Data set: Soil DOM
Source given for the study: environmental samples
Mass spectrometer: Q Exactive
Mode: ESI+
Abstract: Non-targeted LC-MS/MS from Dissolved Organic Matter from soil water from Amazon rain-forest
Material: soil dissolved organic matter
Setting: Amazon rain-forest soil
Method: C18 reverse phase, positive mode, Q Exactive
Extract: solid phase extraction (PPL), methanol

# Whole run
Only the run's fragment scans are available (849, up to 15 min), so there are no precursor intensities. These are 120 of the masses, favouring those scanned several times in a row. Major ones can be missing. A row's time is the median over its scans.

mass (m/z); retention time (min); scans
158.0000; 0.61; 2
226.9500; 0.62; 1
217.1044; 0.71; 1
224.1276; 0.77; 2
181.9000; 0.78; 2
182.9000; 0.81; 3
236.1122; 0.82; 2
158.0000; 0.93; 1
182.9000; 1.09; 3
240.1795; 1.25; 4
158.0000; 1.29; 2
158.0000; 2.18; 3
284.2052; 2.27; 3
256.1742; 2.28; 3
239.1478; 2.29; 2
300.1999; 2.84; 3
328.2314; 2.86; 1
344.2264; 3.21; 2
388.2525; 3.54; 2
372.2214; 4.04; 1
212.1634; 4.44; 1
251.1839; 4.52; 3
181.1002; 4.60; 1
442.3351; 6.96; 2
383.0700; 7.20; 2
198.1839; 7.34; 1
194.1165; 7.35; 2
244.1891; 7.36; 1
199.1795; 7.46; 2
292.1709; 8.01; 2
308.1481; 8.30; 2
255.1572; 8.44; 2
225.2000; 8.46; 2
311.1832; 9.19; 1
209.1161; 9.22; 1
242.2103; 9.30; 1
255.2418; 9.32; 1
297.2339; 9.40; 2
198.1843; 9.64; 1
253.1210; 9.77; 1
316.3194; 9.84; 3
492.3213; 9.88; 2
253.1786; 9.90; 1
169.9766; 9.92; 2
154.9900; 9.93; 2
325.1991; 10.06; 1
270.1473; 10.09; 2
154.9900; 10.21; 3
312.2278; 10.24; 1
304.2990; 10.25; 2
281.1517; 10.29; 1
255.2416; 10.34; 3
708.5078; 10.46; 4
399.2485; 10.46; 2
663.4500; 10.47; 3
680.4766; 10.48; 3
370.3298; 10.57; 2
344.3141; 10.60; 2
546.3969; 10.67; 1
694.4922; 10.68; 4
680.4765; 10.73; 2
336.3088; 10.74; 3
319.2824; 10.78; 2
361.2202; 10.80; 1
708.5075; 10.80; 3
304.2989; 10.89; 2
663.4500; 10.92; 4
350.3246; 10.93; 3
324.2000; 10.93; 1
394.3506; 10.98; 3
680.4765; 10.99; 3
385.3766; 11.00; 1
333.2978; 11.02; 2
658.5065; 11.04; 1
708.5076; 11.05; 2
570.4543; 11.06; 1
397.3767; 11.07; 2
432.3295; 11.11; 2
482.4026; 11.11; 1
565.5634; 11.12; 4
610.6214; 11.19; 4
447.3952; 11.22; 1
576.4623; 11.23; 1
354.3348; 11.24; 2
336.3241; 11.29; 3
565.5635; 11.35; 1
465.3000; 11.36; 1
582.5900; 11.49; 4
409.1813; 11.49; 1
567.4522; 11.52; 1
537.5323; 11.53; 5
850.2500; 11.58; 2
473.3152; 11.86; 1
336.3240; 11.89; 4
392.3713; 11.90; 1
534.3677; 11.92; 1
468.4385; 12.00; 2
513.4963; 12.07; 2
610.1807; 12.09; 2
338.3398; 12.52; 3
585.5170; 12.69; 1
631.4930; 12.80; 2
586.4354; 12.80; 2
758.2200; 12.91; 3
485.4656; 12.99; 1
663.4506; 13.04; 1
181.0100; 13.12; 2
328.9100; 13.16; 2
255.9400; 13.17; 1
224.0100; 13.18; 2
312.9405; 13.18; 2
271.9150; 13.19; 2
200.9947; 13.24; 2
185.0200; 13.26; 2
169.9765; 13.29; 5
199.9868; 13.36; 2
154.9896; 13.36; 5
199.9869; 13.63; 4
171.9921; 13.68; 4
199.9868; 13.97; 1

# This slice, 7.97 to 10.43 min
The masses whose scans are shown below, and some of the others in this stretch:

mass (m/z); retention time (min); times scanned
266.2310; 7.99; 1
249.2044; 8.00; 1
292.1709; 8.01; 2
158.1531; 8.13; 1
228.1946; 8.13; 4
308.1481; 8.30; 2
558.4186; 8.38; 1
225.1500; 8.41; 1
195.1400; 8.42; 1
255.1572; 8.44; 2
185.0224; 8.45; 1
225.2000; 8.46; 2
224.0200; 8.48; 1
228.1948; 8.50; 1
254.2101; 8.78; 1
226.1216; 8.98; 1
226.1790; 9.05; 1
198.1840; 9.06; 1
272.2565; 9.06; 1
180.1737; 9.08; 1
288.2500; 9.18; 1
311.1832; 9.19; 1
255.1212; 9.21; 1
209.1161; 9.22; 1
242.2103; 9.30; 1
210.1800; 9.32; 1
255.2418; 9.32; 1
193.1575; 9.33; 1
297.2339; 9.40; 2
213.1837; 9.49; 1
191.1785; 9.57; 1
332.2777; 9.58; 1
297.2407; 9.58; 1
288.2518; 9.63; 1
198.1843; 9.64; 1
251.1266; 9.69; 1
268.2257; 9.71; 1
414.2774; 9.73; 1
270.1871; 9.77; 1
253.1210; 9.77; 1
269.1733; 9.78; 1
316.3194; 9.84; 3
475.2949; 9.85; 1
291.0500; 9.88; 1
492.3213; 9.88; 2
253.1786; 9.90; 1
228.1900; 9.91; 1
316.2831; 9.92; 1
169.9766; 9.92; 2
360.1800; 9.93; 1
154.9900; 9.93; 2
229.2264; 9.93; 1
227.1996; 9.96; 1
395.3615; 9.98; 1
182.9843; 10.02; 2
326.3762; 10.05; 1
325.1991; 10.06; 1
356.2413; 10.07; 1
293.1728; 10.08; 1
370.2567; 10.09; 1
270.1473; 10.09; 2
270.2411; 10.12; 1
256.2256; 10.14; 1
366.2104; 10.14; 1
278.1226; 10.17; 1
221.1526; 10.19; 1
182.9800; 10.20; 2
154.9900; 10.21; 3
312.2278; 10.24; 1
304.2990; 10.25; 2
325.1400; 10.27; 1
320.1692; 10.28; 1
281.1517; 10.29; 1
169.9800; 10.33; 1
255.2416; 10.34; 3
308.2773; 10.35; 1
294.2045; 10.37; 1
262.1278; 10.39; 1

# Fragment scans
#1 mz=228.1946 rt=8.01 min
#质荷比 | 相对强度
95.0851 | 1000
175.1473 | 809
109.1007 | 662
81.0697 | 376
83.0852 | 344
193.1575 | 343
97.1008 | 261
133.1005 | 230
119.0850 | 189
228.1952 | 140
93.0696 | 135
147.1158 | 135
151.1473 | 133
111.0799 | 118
The ion is C13H26NO2+. Estimated probability 1.00. Likely class: Fatty Acyls.
Peak assignments:
  228.1952 = C13H26NO2+ precursor
  193.1575 = C13H21O+
  175.1473 = C13H19+
  151.1473 = C11H19+
  147.1158 = C11H15+
  133.1005 = C10H13+
  119.0850 = C9H11+
  111.0799 = C7H11O+
  109.1007 = C8H13+
  97.1008 = C7H13+
  95.0851 = C7H11+
  93.0696 = C7H9+
  83.0852 = C6H11+
  81.0697 = C6H9+

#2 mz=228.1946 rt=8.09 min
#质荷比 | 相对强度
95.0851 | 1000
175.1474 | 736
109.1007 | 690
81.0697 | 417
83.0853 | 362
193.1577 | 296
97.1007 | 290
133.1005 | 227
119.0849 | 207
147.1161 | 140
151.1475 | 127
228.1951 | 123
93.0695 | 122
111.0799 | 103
The ion is C13H26NO2+. Estimated probability 1.00. Likely class: Fatty Acyls.
Peak assignments:
  228.1951 = C13H26NO2+ precursor
  193.1577 = C13H21O+
  175.1474 = C13H19+
  151.1475 = C11H19+
  147.1161 = C11H15+
  133.1005 = C10H13+
  119.0849 = C9H11+
  111.0799 = C7H11O+
  109.1007 = C8H13+
  97.1007 = C7H13+
  95.0851 = C7H11+
  93.0695 = C7H9+
  83.0853 = C6H11+
  81.0697 = C6H9+

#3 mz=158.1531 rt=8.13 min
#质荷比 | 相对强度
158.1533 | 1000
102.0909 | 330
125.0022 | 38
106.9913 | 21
C9H20NO+; most likely C9H19NO as [M+H]+. No structure assigned. Estimated probability 0.90.
Peak assignments:
  158.1533 = C9H20NO+ precursor
  102.0909 = C5H12NO+

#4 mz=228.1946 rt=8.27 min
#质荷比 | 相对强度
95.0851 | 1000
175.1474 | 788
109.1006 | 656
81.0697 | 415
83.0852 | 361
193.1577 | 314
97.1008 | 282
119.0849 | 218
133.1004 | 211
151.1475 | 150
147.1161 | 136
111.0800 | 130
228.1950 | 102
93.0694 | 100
The ion is C13H26NO2+. Estimated probability 1.00. Likely class: Fatty Acyls.
Peak assignments:
  228.1950 = C13H26NO2+ precursor
  193.1577 = C13H21O+
  175.1474 = C13H19+
  151.1475 = C11H19+
  147.1161 = C11H15+
  133.1004 = C10H13+
  119.0849 = C9H11+
  111.0800 = C7H11O+
  109.1006 = C8H13+
  97.1008 = C7H13+
  95.0851 = C7H11+
  93.0694 = C7H9+
  83.0852 = C6H11+
  81.0697 = C6H9+

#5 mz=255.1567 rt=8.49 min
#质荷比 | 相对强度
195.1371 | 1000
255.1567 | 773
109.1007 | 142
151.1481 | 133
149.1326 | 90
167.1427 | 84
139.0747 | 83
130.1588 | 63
C14H23O4+; most likely C14H22O4 as [M+H]+. No structure assigned. Estimated probability 0.90.
Peak assignments:
  255.1567 = C14H23O4+ precursor
  195.1371 = C12H19O2+
  167.1427 = C11H19O+
  151.1481 = C11H19+
  149.1326 = C11H17+
  139.0747 = C8H11O2+
  109.1007 = C8H13+

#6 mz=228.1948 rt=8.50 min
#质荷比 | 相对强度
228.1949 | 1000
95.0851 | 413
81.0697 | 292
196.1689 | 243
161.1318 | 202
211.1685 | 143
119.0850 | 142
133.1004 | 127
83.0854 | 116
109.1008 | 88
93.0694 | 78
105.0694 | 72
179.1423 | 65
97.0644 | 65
C13H26NO2+; most likely C13H25NO2 as [M+H]+. No structure assigned. Estimated probability 0.89.
Peak assignments:
  228.1949 = C13H26NO2+ precursor
  211.1685 = C13H23O2+
  196.1689 = C12H22NO+
  179.1423 = C12H19O+
  161.1318 = C12H17+
  133.1004 = C10H13+
  119.0850 = C9H11+
  109.1008 = C8H13+
  105.0694 = C8H9+
  97.0644 = C6H9O+
  95.0851 = C7H11+
  93.0694 = C7H9+
  83.0854 = C6H11+
  81.0697 = C6H9+

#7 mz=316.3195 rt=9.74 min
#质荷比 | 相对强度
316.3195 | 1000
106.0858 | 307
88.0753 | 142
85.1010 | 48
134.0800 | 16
The ion is C19H42NO2+. Estimated probability 1.00.
Peak assignments:
  316.3195 = C19H42NO2+ precursor
  85.1010 = C6H13+

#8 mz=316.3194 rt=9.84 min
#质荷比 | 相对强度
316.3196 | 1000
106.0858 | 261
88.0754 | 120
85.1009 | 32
The ion is C19H42NO2+. Estimated probability 1.00.
Peak assignments:
  316.3196 = C19H42NO2+ precursor
  85.1009 = C6H13+

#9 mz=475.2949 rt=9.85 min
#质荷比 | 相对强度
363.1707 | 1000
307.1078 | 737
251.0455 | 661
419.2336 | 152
Tentatively bis(2,4-ditert-butylphenyl) hydrogen phosphate, CC(C)(C)c1ccc(OP(=O)(O)Oc2ccc(C(C)(C)C)cc2C(C)(C)C)c(C(C)(C)C)c1 (C28H43O4P, [M+H]+). Estimated probability 0.59. Likely class: Organic phosphoric acids and derivatives.
Peak assignments:
  419.2336 = C24H36O4P+
  363.1707 = C20H28O4P+
  307.1078 = C16H20O4P+
  251.0455 = C12H12O4P+
Ranked candidates for C28H43O4P [M+H]+:
  bis(2,4-ditert-butylphenyl) hydrogen phosphate, CC(C)(C)c1ccc(OP(=O)(O)Oc2ccc(C(C)(C)C)cc2C(C)(C)C)c(C(C)(C)C)c1 59%
  other 41%

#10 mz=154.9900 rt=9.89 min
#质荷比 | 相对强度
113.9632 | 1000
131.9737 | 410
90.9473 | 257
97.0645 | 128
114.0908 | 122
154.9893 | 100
Probably not a sample metabolite as such: iron adduct ion, FeC4H7N2O+. Estimated probability 0.92.

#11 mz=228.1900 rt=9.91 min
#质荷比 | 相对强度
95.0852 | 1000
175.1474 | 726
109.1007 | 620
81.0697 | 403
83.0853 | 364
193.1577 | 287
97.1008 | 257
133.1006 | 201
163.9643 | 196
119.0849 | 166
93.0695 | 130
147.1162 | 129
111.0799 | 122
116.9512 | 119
No confident formula. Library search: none.

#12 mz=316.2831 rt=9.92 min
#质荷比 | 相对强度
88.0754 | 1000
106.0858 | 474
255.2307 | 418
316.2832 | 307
Likely N,N-bis(2-hydroxyethyl)tetradecanamide, CCCCCCCCCCCCCC(=O)N(CCO)CCO or a close isomer (C18H37NO3, [M+H]+). Estimated probability 0.72.
Peak assignments:
  316.2832 = C18H38NO3+ precursor
  255.2307 = C16H31O2+
  106.0858 = C4H12NO2+
  88.0754 = C4H10NO+

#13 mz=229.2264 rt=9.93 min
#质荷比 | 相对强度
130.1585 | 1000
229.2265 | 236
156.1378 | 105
C13H29N2O+; most likely C13H28N2O as [M+H]+. No structure assigned. Estimated probability 1.00.
Peak assignments:
  229.2265 = C13H29N2O+ precursor
  156.1378 = C9H18NO+
  130.1585 = C8H20N+
Ranked candidates for C13H28N2O [M+H]+:
  1,1,3-tributylurea, CCCCNC(=O)N(CCCC)CCCC 14%
  other 86%

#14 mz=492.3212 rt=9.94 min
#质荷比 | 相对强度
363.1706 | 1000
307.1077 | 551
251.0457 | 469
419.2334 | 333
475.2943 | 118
Comes out with scan 9, and the two masses fit one molecule, C28H43O4P, as [M+H]+ there and [M+NH4]+ here. Tentatively bis(2,4-ditert-butylphenyl) hydrogen phosphate, CC(C)(C)c1ccc(OP(=O)(O)Oc2ccc(C(C)(C)C)cc2C(C)(C)C)c(C(C)(C)C)c1 (C28H43O4P, [M+NH4]+). Estimated probability 0.64. Likely class: Organic phosphoric acids and derivatives.
Peak assignments:
  475.2943 = C28H44O4P+
  419.2334 = C24H36O4P+
  363.1706 = C20H28O4P+
  307.1077 = C16H20O4P+
  251.0457 = C12H12O4P+
Ranked candidates for C28H43O4P [M+NH4]+:
  bis(2,4-ditert-butylphenyl) hydrogen phosphate, CC(C)(C)c1ccc(OP(=O)(O)Oc2ccc(C(C)(C)C)cc2C(C)(C)C)c(C(C)(C)C)c1 64%
  bis(2,6-ditert-butylphenyl) hydrogen phosphate, CC(C)(C)c1cccc(C(C)(C)C)c1OP(=O)(O)Oc1c(C(C)(C)C)cccc1C(C)(C)C 4%
  bis(3,5-ditert-butylphenyl) hydrogen phosphate, CC(C)(C)c1cc(OP(=O)(O)Oc2cc(C(C)(C)C)cc(C(C)(C)C)c2)cc(C(C)(C)C)c1 3%
  other 29%

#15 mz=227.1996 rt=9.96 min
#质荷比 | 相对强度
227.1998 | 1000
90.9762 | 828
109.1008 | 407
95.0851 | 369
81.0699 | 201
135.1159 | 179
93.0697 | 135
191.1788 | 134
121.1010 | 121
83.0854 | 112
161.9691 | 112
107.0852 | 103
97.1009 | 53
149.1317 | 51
C14H27O2+; most likely C14H26O2 as [M+H]+. No structure assigned. Estimated probability 0.93.
Peak assignments:
  227.1998 = C14H27O2+ precursor
  191.1788 = C14H23+
  149.1317 = C11H17+
  121.1010 = C9H13+
  109.1008 = C8H13+
  107.0852 = C8H11+
  97.1009 = C7H13+
  95.0851 = C7H11+
  93.0697 = C7H9+
  83.0854 = C6H11+
  81.0699 = C6H9+

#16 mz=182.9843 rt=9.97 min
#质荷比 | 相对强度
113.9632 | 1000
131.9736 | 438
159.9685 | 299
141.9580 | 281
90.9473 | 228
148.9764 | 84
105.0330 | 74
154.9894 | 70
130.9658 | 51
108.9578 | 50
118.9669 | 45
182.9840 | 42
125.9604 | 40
Probably not a sample metabolite as such: iron adduct ion, FeC5H7N2O2+. Estimated probability 0.91.

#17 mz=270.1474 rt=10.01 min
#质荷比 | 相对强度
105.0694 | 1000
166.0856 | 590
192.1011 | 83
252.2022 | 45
C17H20NO2+; most likely C17H19NO2 as [M+H]+. No structure assigned. Estimated probability 0.93.
Peak assignments:
  192.1011 = C11H14NO2+
  166.0856 = C9H12NO2+
  105.0694 = C8H9+

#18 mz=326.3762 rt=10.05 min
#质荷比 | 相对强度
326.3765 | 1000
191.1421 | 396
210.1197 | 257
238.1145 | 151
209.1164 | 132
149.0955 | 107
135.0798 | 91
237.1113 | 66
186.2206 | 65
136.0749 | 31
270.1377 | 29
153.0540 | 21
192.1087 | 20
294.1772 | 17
Ion formula probably C22H48N+. This spectrum alone may not be enough to confirm it. Much of the strong signal is not assigned to this ion.

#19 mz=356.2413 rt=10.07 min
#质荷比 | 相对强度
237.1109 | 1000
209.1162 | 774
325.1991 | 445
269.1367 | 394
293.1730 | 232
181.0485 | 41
Ion formula probably C19H34NO5+. This ion alone may not settle the call. Estimated probability 0.66.
Peak assignments:
  325.1991 = C18H29O5+
  293.1730 = C17H25O4+
  269.1367 = C14H21O5+
  209.1162 = C12H17O3+
  181.0485 = C9H9O4+

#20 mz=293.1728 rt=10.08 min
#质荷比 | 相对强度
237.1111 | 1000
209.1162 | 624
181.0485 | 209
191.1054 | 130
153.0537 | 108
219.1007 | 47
C17H25O4+; most likely C17H24O4 as [M+H]+. No structure assigned. Estimated probability 0.83.
Peak assignments:
  237.1111 = C13H17O4+
  219.1007 = C13H15O3+
  209.1162 = C12H17O3+
  191.1054 = C12H15O2+
  181.0485 = C9H9O4+
  153.0537 = C8H9O3+

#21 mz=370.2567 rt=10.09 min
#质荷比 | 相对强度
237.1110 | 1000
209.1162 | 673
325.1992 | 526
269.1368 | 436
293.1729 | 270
Ion formula probably C20H36NO5+. Estimated probability 0.60.
Peak assignments:
  325.1992 = C18H29O5+
  293.1729 = C17H25O4+
  269.1368 = C14H21O5+
  209.1162 = C12H17O3+

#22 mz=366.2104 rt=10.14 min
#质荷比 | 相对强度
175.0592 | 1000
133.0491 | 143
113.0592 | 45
The ion is C16H32NO8+. This scan alone may not settle the call. Estimated probability 0.91.
Peak assignments:
  175.0592 = C7H11O5+
  133.0491 = C5H9O4+
  113.0592 = C6H9O2+

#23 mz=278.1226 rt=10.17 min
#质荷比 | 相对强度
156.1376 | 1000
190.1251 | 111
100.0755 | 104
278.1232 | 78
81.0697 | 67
Formula candidates: C12H24NO2S2+ 0.84; C11H20NO7+ 0.15. Top candidate: [M+H]+ of C12H23NO2S2. If C12H24NO2S2+: fragments: 190.1251 C9H20NOS+, 156.1376 C9H18NO+, 100.0755 C5H10NO+, 81.0697 C6H9+. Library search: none.

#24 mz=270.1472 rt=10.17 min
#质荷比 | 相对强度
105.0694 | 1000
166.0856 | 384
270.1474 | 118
C17H20NO2+; most likely C17H19NO2 as [M+H]+. No structure assigned. Estimated probability 0.93.
Peak assignments:
  270.1474 = C17H20NO2+ precursor
  166.0856 = C9H12NO2+
  105.0694 = C8H9+
Ranked candidates for C17H19NO2 [M+H]+:
  4-(1-phenylethyl)-4-azatricyclo[5.2.1.02,6]decane-3,5-dione, CC(c1ccccc1)N1C(=O)C2C3CCC(C3)C2C1=O 10%
  CC1=CCC2C(=O)N(C(C)c3ccccc3)C(=O)C2C1 6%
  other 84%

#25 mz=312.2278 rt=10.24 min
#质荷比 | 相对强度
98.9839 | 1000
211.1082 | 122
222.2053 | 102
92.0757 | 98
Ion formula probably C14H35NO4P+. Estimated probability 0.71. Likely class: Organic phosphoric acids and derivatives. This scan alone may not settle the call.
Peak assignments:
  211.1082 = C8H20O4P+
  98.9839 = H4O4P+

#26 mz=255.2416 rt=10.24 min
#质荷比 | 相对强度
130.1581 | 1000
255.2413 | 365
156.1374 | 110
C15H31N2O+; most likely C15H30N2O as [M+H]+. No structure assigned. Estimated probability 0.99. Likely class: Organic carbonic acids and derivatives.
Peak assignments:
  255.2413 = C15H31N2O+ precursor
  156.1374 = C9H18NO+
  130.1581 = C8H20N+
Ranked candidates for C15H30N2O [M+H]+:
  1,1-dibutyl-3-cyclohexylurea, CCCCN(CCCC)C(=O)NC1CCCCC1 25%
  3-cyclohexyl-1,1-bis(2-methylpropyl)urea, CC(C)CN(CC(C)C)C(=O)NC1CCCCC1 17%
  other 58%

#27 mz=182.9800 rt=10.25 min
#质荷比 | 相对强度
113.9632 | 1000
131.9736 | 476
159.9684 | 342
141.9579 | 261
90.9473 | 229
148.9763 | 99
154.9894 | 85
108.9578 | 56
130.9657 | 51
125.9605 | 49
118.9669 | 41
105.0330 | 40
Reads as inorganic or metal-containing ion. Estimated probability 0.80.

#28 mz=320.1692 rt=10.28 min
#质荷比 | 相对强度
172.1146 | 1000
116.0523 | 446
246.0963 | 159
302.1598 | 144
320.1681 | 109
Ion formula probably C15H30NO2S2+. Estimated probability 0.68.
Peak assignments:
  320.1681 = C15H30NO2S2+ precursor
  302.1598 = C15H28NOS2+
  246.0963 = C11H20NOS2+
  172.1146 = C9H18NS+
  116.0523 = C5H10NS+
Ranked candidates for C15H29NO2S2 [M+H]+:
  butyl 2-(dibutylcarbamothioylsulfanyl)acetate, CCCCOC(=O)CSC(=S)N(CCCC)CCCC 12%
  other 88%

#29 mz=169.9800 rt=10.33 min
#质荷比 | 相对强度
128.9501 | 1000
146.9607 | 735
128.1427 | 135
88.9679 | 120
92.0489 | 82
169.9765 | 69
Reads as inorganic or metal-containing ion. Estimated probability 0.80.

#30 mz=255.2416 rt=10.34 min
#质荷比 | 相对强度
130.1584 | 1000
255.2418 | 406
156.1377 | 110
C15H31N2O+; most likely C15H30N2O as [M+H]+. No structure assigned. Estimated probability 0.99.
Peak assignments:
  255.2418 = C15H31N2O+ precursor
  156.1377 = C9H18NO+
  130.1584 = C8H20N+
Ranked candidates for C15H30N2O [M+H]+:
  1,1-dibutyl-3-cyclohexylurea, CCCCN(CCCC)C(=O)NC1CCCCC1 25%
  3-cyclohexyl-1,1-bis(2-methylpropyl)urea, CC(C)CN(CC(C)C)C(=O)NC1CCCCC1 17%
  other 58%

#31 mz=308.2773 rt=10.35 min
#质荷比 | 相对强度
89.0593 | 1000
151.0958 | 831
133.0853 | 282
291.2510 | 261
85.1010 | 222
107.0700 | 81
Tentatively 2-[2-(2-decoxyethoxy)ethoxy]ethanol, CCCCCCCCCCOCCOCCOCCO or a related isomer (C16H34O4, [M+NH4]+). Estimated probability 0.56. Likely class: Organooxygen compounds.
Peak assignments:
  291.2510 = C16H35O4+
  151.0958 = C6H15O4+
  107.0700 = C4H11O3+
  85.1010 = C6H13+

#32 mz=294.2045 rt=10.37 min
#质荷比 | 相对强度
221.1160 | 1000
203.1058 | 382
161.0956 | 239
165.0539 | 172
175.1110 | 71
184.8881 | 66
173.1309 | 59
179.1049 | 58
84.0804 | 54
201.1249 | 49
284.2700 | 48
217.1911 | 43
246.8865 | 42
C17H28NO3+; most likely C17H24O3 as [M+NH4]+. No structure assigned. This scan alone may not settle the call. Estimated probability 0.84.
Peak assignments:
  221.1160 = C13H17O3+
  179.1049 = C11H15O2+
  175.1110 = C12H15O+
  173.1309 = C13H17+
  165.0539 = C9H9O3+
  161.0956 = C11H13O+

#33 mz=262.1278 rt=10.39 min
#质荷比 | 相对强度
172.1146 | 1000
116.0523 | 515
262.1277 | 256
Ion formula probably C12H24NOS2+. Estimated probability 0.68.
Peak assignments:
  262.1277 = C12H24NOS2+ precursor
  172.1146 = C9H18NS+
  116.0523 = C5H10NS+
Ranked candidates for C12H23NOS2 [M+H]+:
  CCCCN(CCCC)C(=S)SCC(C)=O (in silico) 14%
  other 86%

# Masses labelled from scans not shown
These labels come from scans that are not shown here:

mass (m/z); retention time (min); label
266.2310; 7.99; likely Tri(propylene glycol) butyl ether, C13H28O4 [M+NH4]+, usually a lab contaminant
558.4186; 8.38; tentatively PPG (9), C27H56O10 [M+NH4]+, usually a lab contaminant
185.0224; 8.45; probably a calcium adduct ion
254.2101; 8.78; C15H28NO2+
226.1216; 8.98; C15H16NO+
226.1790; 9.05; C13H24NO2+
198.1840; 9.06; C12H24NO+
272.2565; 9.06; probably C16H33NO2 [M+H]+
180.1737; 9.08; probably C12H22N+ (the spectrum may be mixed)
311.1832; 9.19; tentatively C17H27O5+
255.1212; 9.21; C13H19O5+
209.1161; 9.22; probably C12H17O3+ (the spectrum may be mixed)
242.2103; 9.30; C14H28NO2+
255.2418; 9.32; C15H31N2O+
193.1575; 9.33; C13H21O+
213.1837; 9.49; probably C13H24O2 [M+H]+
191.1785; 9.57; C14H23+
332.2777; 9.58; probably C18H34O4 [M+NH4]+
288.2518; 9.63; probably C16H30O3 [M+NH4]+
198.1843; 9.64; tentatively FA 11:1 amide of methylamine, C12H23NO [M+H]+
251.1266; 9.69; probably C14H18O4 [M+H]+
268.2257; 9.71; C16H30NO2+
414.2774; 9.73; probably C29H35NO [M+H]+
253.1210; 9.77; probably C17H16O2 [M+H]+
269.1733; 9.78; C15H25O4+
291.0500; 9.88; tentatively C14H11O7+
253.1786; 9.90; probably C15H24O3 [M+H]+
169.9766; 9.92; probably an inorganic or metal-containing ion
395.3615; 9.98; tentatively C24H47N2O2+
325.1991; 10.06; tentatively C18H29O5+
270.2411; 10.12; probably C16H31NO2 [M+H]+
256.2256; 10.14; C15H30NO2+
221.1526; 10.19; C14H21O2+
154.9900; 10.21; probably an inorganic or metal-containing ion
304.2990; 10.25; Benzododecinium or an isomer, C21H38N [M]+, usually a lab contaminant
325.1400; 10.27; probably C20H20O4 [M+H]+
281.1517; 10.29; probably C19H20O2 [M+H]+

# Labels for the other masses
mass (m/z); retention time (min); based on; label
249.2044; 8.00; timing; probably [M+H]+ of the molecule that gives 266.2310 (likely Tri(propylene glycol) butyl ether), usually a lab contaminant
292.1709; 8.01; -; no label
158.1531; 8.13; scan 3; probably C9H19NO [M+H]+
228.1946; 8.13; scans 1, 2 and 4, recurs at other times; C13H26NO2+ (perhaps background, or a peak's tail)
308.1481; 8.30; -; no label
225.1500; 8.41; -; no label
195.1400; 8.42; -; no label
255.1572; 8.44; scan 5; probably C14H22O4 [M+H]+
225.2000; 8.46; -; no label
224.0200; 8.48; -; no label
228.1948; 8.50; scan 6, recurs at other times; probably C13H25NO2 [M+H]+ (perhaps background, or a peak's tail)
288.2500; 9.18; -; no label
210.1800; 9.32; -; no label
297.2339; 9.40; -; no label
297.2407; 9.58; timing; probably [M+H-H2O]+ of the molecule that gives 332.2777 (C18H34O4)
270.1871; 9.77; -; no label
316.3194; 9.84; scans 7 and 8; C19H42NO2+
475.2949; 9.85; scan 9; tentatively bis(2,4-ditert-butylphenyl) hydrogen phosphate, C28H43O4P [M+H]+, usually a lab contaminant
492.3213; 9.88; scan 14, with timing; probably [M+NH4]+ of the molecule that gives 475.2949 (C28H43O4P), usually a lab contaminant
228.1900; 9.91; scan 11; no label
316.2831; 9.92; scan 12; likely N,N-bis(2-hydroxyethyl)tetradecanamide or an isomer, C18H37NO3 [M+H]+, usually a lab contaminant
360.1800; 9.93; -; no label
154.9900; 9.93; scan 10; probably an iron adduct ion
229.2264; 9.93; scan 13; probably C13H28N2O [M+H]+
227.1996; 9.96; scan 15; probably C14H26O2 [M+H]+
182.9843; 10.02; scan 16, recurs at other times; probably an iron adduct ion (perhaps background, or a peak's tail)
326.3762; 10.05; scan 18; tentatively C22H48N+ (the spectrum may be mixed)
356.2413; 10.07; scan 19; tentatively C19H34NO5+
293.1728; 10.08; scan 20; probably C17H24O4 [M+H]+
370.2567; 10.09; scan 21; tentatively C20H36NO5+
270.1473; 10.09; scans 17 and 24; probably C17H19NO2 [M+H]+
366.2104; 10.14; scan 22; probably C16H32NO8+
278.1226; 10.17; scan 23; no label
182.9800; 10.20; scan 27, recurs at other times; probably an inorganic or metal-containing ion (perhaps background, or a peak's tail)
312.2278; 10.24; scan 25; tentatively C14H35NO4P+
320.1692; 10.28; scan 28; tentatively C15H30NO2S2+
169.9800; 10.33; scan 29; probably an inorganic or metal-containing ion
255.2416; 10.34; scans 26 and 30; probably C15H30N2O [M+H]+
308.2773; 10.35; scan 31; tentatively 2-[2-(2-decoxyethoxy)ethoxy]ethanol or an isomer, C16H34O4 [M+NH4]+, usually a lab contaminant
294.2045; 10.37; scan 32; probably C17H24O3 [M+NH4]+
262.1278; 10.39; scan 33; tentatively C12H24NOS2+

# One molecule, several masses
- At 7.99 min, 2 masses probably come from one molecule, likely Tri(propylene glycol) butyl ether (C13H28O4), usually a lab contaminant: 266.2310 [M+NH4]+ and 249.2044 [M+H]+.
- At 9.58 min, 2 masses probably come from one molecule, C18H34O4: 332.2777 [M+NH4]+ and 297.2407 [M+H-H2O]+.
- At 9.85 min, 2 masses probably come from one molecule, tentatively bis(2,4-ditert-butylphenyl) hydrogen phosphate (C28H43O4P), usually a lab contaminant: 475.2949 [M+H]+ and 492.3213 [M+NH4]+.